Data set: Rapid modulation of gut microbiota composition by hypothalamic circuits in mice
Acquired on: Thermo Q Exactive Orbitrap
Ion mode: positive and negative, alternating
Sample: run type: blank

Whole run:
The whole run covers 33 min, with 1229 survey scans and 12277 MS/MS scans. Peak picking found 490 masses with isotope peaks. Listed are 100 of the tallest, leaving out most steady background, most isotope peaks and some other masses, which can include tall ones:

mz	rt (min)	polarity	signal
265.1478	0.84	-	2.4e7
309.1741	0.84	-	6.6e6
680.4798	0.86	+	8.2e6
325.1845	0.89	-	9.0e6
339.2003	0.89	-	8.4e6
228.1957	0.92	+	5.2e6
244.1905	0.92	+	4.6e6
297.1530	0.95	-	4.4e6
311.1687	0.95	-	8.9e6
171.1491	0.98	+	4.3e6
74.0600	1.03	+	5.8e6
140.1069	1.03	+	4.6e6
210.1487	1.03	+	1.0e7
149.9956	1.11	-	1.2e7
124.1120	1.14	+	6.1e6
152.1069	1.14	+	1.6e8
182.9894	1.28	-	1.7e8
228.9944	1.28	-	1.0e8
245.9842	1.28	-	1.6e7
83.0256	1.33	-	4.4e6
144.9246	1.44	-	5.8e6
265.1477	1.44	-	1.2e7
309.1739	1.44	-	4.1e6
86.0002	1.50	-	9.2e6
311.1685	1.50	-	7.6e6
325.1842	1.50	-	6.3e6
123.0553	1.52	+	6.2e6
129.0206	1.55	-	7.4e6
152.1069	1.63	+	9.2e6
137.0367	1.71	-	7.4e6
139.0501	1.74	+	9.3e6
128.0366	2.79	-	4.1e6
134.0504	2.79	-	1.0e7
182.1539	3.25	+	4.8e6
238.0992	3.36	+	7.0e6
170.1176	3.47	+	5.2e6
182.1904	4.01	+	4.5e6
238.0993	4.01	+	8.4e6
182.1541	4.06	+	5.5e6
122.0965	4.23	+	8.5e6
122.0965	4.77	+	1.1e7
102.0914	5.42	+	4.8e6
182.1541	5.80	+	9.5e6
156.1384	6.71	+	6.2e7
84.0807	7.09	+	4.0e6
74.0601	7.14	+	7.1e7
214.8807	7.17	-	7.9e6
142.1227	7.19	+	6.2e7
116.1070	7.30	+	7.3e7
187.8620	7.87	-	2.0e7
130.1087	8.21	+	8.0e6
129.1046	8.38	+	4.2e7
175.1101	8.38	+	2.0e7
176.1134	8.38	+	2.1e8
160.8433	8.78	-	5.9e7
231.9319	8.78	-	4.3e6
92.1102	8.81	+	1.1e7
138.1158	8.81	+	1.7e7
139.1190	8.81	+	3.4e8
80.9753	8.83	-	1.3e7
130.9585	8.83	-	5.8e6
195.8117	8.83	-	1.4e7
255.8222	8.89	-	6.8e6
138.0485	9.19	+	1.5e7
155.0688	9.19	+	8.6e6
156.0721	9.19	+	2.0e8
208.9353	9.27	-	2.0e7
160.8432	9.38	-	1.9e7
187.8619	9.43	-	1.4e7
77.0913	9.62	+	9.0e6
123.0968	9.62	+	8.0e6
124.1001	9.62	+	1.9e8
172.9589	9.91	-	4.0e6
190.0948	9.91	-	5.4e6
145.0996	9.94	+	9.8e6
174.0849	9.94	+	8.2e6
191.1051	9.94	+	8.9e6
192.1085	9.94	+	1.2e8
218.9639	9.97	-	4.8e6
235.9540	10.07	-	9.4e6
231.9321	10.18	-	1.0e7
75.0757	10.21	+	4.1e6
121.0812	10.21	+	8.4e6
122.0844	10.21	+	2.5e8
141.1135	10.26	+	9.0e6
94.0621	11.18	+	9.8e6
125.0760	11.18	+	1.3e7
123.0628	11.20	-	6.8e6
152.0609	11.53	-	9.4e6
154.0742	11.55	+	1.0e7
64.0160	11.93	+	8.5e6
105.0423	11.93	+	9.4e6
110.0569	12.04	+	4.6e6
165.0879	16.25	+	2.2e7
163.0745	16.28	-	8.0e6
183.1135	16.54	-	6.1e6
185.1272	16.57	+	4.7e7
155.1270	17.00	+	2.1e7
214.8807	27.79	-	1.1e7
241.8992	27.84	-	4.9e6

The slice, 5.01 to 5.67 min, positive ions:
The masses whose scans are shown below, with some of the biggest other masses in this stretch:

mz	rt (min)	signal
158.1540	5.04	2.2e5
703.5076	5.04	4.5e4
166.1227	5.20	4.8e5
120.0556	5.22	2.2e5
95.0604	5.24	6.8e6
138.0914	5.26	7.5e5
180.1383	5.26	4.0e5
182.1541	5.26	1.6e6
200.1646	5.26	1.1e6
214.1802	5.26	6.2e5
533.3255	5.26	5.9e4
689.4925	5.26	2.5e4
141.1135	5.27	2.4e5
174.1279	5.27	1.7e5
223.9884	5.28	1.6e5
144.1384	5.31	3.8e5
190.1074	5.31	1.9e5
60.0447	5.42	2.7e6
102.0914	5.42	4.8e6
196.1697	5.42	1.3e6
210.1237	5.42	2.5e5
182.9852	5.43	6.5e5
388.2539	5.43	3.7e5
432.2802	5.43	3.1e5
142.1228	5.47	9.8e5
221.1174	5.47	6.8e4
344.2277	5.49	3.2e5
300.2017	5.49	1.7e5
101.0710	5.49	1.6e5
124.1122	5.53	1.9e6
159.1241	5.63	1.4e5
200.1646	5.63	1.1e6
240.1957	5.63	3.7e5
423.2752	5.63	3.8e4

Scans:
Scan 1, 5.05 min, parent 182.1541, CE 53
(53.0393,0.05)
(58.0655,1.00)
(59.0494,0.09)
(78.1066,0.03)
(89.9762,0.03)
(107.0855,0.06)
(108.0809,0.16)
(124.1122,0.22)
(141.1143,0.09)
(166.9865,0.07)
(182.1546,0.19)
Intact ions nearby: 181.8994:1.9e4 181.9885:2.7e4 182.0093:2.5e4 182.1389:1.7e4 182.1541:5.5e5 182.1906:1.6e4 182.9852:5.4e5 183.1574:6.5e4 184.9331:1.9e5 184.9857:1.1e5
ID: C11H20NO+; most likely C11H19NO as [M+H]+. No structure assigned.
Fragment ions: 53.0393 C4H5+ | 58.0655 C3H8N+ | 59.0494 C3H7O+ | 107.0855 C8H11+ (C3H9NO lost) | 108.0809 C7H10N+ (C4H10O lost) | 124.1122 C8H14N+ (C3H6O lost) | 182.1546 C11H20NO+ (precursor)

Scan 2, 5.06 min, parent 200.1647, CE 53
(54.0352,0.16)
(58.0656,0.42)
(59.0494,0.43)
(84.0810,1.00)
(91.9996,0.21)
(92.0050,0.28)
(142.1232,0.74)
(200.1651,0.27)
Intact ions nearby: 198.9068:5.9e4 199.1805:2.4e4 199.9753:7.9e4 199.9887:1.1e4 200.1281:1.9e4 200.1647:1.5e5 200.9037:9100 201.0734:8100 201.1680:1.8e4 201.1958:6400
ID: Ion formula probably C11H22NO2+.
Fragment ions: 58.0656 C3H8N+ | 59.0494 C3H7O+ | 84.0810 C5H10N+ | 142.1232 C8H16NO+ (C3H6O lost) | 200.1651 C11H22NO2+ (precursor)

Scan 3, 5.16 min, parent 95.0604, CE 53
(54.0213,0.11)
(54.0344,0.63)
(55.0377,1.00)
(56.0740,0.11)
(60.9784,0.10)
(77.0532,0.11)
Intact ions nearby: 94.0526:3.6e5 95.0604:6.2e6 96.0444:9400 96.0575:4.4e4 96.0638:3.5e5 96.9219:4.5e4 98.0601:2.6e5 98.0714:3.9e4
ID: Ion formula probably C5H7N2+. Some main peaks are unassigned, so the spectrum may be mixed.

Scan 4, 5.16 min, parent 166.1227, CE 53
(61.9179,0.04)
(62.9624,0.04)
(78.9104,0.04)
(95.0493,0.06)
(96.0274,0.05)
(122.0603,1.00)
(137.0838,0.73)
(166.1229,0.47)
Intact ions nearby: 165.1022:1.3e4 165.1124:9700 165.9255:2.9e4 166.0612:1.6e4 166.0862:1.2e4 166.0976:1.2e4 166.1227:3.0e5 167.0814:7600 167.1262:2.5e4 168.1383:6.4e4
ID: Composition C10H16NO+; not identified further.
Fragment ions: 95.0493 C6H7O+ (C4H9N lost) | 122.0603 C7H8NO+ (C3H8 lost) | 137.0838 C8H11NO+• | 166.1229 C10H16NO+ (precursor)

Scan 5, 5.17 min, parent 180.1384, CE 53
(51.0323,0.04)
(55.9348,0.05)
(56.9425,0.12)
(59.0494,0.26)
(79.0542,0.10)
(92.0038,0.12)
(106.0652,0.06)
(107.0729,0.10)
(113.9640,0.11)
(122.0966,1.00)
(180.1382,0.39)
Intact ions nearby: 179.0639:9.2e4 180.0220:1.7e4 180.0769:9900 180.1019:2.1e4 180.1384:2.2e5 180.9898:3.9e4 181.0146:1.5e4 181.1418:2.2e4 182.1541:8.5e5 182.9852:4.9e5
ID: Composition C11H18NO+; not identified further.
Fragment ions: 59.0494 C3H7O+ | 79.0542 C6H7+ | 106.0652 C7H8N+ (C4H10O lost) | 107.0729 C7H9N+• | 122.0966 C8H12N+ (C3H6O lost) | 180.1382 C11H18NO+ (precursor)

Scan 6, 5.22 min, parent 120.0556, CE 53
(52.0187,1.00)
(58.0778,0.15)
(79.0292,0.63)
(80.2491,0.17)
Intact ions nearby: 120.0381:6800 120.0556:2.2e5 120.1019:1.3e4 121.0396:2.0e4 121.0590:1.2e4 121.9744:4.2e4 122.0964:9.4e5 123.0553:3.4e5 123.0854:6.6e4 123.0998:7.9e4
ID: Composition C6H6N3+; not identified further.
Fragment ions: 52.0187 C3H2N+ (C3H4N2 lost) | 79.0292 C4H3N2+ (C2H3N lost)

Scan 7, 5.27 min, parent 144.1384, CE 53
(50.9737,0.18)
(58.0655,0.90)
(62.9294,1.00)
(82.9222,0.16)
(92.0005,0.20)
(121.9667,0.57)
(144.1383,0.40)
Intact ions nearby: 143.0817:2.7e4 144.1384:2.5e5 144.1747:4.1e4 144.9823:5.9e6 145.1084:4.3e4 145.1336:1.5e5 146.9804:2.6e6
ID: Composition C8H18NO+; not identified further. This scan alone may not settle the call. Some main peaks are unassigned, so the spectrum may be mixed.

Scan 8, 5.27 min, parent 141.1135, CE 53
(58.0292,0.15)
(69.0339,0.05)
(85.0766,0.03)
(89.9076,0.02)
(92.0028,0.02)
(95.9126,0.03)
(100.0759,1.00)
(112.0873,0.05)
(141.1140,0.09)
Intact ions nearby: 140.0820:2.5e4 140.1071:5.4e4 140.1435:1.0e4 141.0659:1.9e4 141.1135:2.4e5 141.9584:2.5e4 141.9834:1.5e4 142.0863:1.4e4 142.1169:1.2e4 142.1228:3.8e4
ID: Ion formula probably C6H13N4+. This scan alone may not settle the call. Some main peaks are unassigned, so the spectrum may be mixed.

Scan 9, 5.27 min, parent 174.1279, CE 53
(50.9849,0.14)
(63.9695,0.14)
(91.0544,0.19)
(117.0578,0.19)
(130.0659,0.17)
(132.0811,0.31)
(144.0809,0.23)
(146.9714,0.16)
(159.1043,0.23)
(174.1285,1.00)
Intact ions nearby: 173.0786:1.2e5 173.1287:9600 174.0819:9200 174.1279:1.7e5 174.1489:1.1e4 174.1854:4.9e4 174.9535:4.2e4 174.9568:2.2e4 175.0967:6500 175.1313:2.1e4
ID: [M+H]+ of C12H15N; best candidate, uncertain: 2,2,4-Trimethyl-1,2-dihydroquinoline, CC1=CC(C)(C)Nc2ccccc21.
Fragment ions: 91.0544 C7H7+ (C5H9N lost) | 117.0578 C8H7N+• | 130.0659 C9H8N+ (C3H8 lost) | 132.0811 C9H10N+ (C3H6 lost) | 144.0809 C10H10N+ (C2H6 lost) | 159.1043 C11H13N+• | 174.1285 C12H16N+ (precursor)
Chance of each structure for C12H15N [M+H]+: 2,2,4-Trimethyl-1,2-dihydroquinoline, CC1=CC(C)(C)Nc2ccccc21: 0.66 | 1-methyl-3-propan-2-ylindole, CC(C)c1cn(C)c2ccccc12: 0.03 | none of these: 0.31

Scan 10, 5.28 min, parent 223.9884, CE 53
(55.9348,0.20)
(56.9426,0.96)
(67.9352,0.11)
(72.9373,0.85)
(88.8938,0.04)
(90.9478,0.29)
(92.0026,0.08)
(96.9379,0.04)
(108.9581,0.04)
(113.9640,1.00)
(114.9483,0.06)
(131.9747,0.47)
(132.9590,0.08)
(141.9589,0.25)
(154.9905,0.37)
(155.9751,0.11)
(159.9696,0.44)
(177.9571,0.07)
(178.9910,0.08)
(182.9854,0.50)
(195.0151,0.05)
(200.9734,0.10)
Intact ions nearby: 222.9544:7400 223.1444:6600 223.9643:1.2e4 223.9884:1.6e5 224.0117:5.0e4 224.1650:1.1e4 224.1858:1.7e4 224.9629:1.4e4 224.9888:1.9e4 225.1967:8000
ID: Likely inorganic or metal-containing ion.

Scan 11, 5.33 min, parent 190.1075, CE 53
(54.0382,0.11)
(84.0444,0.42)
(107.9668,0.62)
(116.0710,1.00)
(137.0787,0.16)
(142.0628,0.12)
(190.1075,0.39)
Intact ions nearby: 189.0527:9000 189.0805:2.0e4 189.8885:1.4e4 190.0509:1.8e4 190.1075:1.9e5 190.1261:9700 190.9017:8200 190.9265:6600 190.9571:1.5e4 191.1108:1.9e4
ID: Composition C8H16NO4+; not identified further. This scan alone may not settle the call.
Fragment ions: 84.0444 C4H6NO+ | 116.0710 C5H10NO2+ (C3H6O2 lost) | 190.1075 C8H16NO4+ (precursor)

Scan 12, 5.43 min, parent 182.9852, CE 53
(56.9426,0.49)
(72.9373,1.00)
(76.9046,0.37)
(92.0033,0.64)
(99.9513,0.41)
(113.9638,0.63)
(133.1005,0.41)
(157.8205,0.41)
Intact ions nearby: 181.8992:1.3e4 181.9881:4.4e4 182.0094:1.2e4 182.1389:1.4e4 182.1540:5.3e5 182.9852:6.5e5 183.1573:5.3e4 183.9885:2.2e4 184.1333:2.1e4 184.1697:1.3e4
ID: Likely inorganic or metal-containing ion.

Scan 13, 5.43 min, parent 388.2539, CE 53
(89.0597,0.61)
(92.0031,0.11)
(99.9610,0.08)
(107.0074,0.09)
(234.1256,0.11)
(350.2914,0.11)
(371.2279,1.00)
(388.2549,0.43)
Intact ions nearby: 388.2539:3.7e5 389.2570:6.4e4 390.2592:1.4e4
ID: [M+NH4]+ of C16H34O9; probably Octaethylene glycol, OCCOCCOCCOCCOCCOCCOCCOCCO or a near isomer.
Fragment ions: 89.0597 C4H9O2+ | 371.2279 C16H35O9+ (NH3 lost) | 388.2549 C16H38NO9+ (precursor)
Chance of each structure for C16H34O9 [M+NH4]+: Octaethylene glycol, OCCOCCOCCOCCOCCOCCOCCOCCO: 0.36 | none of these: 0.64

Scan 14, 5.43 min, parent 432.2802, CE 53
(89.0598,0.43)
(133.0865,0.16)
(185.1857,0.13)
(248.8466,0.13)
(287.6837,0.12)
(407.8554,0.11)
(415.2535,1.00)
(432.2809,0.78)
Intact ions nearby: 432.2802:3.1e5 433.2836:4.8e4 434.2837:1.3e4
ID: [M+NH4]+ of C18H38O10; probably Nonaethylene glycol, OCCOCCOCCOCCOCCOCCOCCOCCOCCO or a near isomer.
Fragment ions: 89.0598 C4H9O2+ | 133.0865 C6H13O3+ | 415.2535 C18H39O10+ (NH3 lost) | 432.2809 C18H42NO10+ (precursor)
Chance of each structure for C18H38O10 [M+NH4]+: Nonaethylene glycol, OCCOCCOCCOCCOCCOCCOCCOCCOCCO: 0.41 | none of these: 0.59

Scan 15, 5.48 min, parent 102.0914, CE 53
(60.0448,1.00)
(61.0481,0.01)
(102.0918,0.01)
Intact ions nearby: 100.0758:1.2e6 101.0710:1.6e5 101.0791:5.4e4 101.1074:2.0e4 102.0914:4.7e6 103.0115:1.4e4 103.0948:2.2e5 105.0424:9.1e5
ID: Composition C5H12NO+; not identified further.
Fragment ions: 60.0448 C2H6NO+ (C3H6 lost) | 102.0918 C5H12NO+ (precursor)

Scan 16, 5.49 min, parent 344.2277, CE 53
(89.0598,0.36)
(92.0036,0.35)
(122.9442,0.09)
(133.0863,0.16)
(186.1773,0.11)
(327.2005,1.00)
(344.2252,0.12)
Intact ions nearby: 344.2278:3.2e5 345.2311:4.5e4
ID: Composition C14H34NO8+; not identified further.

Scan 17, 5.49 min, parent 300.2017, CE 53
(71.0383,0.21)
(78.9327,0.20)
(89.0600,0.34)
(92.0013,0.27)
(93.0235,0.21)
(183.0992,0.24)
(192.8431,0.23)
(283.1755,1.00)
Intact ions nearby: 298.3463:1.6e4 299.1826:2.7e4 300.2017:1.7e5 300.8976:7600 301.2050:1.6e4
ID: Composition C12H30NO7+; not identified further. This scan alone may not settle the call. Some main peaks are unassigned, so the spectrum may be mixed.

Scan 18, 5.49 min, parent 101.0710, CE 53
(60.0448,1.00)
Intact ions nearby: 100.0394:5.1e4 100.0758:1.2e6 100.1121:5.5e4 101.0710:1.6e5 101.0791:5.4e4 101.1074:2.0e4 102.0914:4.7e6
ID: Composition C4H9N2O+; not identified further. Another ion of the same compound would help confirm this.
Fragment ions: 60.0448 C2H6NO+ (C2H3N lost)

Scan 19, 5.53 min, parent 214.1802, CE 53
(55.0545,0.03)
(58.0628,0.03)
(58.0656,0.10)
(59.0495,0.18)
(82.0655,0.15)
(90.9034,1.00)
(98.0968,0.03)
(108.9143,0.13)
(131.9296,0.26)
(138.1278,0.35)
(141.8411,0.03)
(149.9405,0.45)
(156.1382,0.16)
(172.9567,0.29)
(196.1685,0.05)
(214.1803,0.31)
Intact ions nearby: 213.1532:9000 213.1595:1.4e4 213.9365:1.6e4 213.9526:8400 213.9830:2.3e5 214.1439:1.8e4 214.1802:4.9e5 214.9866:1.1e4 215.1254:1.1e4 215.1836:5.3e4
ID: Ion formula probably C12H24NO2+. Another ion of the same compound would help confirm this. Some main peaks are unassigned, so the spectrum may be mixed.

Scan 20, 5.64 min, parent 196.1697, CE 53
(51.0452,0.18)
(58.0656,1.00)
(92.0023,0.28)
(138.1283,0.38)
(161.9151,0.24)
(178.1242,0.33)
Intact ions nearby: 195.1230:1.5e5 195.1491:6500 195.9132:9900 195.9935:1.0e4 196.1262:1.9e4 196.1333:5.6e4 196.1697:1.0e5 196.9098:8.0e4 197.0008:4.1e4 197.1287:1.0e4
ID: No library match. No formula scored well.

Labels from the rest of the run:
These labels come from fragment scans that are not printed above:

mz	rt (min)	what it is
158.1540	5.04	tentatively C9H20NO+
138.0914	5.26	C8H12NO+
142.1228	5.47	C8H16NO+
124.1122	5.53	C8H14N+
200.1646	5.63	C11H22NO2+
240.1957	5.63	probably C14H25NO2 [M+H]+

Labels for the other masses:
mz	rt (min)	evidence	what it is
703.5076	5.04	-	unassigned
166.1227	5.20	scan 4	C10H16NO+
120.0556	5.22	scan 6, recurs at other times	C6H6N3+ (perhaps background, or a peak's tail)
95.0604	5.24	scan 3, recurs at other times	tentatively C5H7N2+ (the spectrum may be mixed) (perhaps background, or a peak's tail)
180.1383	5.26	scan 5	C11H18NO+
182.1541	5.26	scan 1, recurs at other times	probably C11H19NO [M+H]+ (perhaps background, or a peak's tail)
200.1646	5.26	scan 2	tentatively C11H22NO2+
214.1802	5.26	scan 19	tentatively C12H24NO2+ (the spectrum may be mixed)
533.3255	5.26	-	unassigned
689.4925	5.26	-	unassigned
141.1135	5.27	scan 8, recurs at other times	tentatively C6H13N4+ (the spectrum may be mixed) (perhaps background, or a peak's tail)
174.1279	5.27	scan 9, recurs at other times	tentatively 2,2,4-Trimethyl-1,2-dihydroquinoline, C12H15N [M+H]+, usually a lab contaminant (perhaps background, or a peak's tail)
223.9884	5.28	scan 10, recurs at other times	probably an inorganic or metal-containing ion (perhaps background, or a peak's tail)
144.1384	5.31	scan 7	probably C8H18NO+ (the spectrum may be mixed)
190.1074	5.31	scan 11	probably C8H16NO4+
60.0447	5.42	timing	probably an in-source fragment of the molecule that gives 102.0914 (C5H12NO+)
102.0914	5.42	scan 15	C5H12NO+
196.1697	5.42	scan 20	unassigned
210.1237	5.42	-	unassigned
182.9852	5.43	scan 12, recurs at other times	probably an inorganic or metal-containing ion (perhaps background, or a peak's tail)
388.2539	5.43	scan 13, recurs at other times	likely Octaethylene glycol or an isomer, C16H34O9 [M+NH4]+, usually a lab contaminant (perhaps background, or a peak's tail)
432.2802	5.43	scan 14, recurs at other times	likely Nonaethylene glycol or an isomer, C18H38O10 [M+NH4]+, usually a lab contaminant (perhaps background, or a peak's tail)
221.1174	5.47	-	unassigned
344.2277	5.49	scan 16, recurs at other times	probably C14H34NO8+ (perhaps background, or a peak's tail)
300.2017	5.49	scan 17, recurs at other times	probably C12H30NO7+ (the spectrum may be mixed) (perhaps background, or a peak's tail)
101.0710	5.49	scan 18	probably C4H9N2O+
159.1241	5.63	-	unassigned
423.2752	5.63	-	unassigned